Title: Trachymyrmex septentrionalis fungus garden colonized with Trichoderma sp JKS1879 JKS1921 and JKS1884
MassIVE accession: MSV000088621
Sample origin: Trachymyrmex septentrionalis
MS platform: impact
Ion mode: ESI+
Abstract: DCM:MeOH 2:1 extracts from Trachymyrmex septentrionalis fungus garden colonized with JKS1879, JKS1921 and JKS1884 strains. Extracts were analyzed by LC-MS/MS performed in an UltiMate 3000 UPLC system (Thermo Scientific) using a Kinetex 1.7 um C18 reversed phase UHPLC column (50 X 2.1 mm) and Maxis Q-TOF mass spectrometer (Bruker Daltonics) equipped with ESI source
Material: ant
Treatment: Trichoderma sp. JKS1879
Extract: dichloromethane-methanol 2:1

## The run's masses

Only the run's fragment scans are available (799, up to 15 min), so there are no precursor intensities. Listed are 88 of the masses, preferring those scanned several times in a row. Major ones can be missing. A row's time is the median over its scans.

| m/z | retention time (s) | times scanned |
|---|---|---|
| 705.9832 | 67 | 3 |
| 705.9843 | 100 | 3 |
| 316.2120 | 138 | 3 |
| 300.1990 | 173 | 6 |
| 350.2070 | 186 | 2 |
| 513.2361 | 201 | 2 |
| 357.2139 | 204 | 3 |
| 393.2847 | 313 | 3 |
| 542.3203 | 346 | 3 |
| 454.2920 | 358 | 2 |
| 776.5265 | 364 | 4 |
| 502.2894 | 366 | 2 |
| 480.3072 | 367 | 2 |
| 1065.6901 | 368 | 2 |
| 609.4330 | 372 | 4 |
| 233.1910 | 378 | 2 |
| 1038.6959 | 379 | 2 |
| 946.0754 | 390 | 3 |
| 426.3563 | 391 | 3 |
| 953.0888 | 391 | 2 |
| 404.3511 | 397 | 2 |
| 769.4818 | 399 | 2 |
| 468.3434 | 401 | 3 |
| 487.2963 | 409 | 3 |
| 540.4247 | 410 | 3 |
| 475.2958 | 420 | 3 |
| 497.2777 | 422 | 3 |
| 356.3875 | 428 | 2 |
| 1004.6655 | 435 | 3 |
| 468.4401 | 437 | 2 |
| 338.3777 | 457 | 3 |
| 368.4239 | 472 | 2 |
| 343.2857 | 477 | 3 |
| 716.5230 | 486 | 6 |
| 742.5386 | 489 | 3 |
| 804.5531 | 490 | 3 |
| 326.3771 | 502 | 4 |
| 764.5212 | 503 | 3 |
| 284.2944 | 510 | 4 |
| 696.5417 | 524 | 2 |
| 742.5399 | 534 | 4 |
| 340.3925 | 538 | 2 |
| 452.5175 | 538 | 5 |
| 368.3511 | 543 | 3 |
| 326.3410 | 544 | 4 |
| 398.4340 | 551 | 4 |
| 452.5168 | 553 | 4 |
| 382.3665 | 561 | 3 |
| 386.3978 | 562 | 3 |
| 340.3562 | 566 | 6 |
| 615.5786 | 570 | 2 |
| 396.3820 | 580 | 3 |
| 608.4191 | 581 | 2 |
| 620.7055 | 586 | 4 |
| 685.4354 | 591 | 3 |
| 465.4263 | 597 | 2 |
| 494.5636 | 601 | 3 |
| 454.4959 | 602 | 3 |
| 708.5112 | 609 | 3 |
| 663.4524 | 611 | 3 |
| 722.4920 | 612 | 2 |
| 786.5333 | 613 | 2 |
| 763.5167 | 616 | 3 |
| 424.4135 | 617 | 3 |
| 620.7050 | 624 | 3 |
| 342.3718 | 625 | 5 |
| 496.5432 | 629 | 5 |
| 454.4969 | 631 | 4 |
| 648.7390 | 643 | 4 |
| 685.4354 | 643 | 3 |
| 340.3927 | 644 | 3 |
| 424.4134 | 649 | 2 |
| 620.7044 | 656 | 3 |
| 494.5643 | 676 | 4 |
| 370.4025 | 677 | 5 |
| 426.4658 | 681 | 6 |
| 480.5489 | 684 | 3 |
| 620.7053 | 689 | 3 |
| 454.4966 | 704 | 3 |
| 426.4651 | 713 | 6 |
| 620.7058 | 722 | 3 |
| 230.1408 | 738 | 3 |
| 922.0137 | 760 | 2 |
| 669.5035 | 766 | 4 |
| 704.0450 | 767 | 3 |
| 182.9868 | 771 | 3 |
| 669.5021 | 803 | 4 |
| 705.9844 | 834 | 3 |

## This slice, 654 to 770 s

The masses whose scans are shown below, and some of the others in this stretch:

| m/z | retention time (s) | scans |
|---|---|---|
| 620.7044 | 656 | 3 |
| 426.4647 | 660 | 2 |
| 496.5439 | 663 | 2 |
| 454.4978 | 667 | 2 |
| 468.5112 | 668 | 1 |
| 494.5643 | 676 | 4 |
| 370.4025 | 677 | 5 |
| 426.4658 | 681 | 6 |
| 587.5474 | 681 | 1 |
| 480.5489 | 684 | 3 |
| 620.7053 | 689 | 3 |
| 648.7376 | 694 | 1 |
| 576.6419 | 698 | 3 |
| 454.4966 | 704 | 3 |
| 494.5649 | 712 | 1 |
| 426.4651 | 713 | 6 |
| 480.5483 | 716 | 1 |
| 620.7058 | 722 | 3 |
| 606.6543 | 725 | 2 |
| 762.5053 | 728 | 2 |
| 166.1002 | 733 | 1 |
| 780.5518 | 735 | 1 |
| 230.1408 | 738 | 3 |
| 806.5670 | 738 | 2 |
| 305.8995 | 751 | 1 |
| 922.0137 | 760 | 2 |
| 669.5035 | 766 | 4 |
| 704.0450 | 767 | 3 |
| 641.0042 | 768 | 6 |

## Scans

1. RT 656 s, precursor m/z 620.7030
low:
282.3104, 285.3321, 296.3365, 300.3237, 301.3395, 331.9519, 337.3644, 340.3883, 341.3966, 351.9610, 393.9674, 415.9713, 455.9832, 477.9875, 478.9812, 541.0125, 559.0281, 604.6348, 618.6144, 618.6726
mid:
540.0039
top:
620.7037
Likely inorganic or metal-containing ion. This scan alone may not settle the call.

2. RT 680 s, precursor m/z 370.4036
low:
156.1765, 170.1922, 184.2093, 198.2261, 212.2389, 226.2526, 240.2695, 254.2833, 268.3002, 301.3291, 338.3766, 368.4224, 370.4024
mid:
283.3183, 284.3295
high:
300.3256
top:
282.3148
Tentative composition C24H52NO+. This scan alone may not settle the call.

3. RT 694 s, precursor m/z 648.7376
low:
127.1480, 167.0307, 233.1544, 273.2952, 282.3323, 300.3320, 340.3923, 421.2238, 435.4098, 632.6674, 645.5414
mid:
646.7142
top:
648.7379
Tentative composition C45H94N+. This scan alone may not settle the call.

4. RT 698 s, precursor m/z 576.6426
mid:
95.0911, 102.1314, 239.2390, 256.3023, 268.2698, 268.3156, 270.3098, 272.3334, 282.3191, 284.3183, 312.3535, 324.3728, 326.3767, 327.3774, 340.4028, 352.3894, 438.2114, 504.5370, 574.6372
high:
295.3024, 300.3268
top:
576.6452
Tentative composition C40H82N+. Some main peaks are unassigned, so the spectrum may be mixed.

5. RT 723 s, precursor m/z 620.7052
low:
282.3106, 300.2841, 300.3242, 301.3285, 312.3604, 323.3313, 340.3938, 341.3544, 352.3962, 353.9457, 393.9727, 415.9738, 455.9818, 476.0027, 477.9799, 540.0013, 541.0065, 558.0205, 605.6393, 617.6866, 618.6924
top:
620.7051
Likely inorganic or metal-containing ion. This scan alone may not settle the call.

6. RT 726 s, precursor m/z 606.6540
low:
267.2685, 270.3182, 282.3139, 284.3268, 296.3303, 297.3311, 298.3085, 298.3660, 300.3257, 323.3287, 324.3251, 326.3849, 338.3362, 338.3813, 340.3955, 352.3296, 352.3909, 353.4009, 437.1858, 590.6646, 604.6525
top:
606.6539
Unassigned.

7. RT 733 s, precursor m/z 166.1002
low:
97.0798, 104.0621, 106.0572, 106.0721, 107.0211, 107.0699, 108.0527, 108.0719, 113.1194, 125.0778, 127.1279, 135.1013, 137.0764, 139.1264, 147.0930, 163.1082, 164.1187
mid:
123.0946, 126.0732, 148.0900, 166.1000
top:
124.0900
Precursor loses H2O to 148.0900, C2H2O to 124.0900, HNCO to 123.0946.

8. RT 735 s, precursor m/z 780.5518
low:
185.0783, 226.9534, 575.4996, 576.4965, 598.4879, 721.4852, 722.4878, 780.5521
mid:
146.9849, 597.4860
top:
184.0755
Tentative composition C42H80NNaO8P+.

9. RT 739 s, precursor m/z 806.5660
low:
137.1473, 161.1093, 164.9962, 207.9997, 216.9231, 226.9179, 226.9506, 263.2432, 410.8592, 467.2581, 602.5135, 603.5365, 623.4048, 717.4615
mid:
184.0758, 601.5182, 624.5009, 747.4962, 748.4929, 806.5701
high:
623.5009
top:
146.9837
Tentative composition C44H82NNaO8P+.
Peaks: 806.5701 C44H82NNaO8P+ (precursor) | 748.4929 C40H72NNaO8P+ loss of C4H10 | 747.4962 C41H73NaO8P+ loss of C3H9N | 602.5135 C36H69NNaO4+ | 601.5182 C37H70NaO4+ | 207.9997 C3H8NNaO6P+ | 184.0758 C12H10NO+

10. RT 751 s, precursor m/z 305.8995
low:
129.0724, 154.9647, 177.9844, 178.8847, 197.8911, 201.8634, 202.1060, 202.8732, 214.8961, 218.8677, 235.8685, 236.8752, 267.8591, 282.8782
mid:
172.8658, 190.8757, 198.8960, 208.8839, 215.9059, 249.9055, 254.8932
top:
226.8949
Likely inorganic or metal-containing ion.

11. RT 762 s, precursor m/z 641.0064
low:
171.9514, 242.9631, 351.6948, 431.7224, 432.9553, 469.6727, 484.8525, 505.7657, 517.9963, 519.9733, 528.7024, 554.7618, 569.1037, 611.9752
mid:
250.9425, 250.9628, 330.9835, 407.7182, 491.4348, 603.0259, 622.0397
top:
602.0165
Likely inorganic or metal-containing ion.

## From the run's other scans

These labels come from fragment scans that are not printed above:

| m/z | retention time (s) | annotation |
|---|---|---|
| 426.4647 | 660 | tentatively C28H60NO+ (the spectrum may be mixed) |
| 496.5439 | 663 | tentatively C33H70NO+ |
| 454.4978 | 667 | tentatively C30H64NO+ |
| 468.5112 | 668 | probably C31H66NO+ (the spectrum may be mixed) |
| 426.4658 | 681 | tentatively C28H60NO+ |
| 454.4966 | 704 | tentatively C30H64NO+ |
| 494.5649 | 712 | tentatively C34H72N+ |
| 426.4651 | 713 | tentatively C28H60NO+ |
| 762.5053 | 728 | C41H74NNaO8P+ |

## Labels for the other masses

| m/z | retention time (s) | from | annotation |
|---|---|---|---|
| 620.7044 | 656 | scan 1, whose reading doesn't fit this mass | not assigned |
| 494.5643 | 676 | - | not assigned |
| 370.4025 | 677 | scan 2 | tentatively C24H52NO+ |
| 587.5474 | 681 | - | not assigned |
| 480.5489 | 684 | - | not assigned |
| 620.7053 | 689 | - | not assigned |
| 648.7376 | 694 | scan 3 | tentatively C45H94N+ |
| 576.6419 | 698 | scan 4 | tentatively C40H82N+ (the spectrum may be mixed) |
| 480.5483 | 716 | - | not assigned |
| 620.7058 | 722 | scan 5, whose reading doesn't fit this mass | not assigned |
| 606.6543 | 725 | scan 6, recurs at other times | not assigned (perhaps background, or a peak's tail) |
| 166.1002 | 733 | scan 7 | not assigned |
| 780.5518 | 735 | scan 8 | tentatively C42H80NNaO8P+ |
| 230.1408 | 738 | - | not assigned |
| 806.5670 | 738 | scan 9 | tentatively C44H82NNaO8P+ |
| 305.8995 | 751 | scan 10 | probably an inorganic or metal-containing ion |
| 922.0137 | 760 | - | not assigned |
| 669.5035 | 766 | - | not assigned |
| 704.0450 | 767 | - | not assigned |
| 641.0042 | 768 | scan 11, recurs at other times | probably an inorganic or metal-containing ion (perhaps background, or a peak's tail) |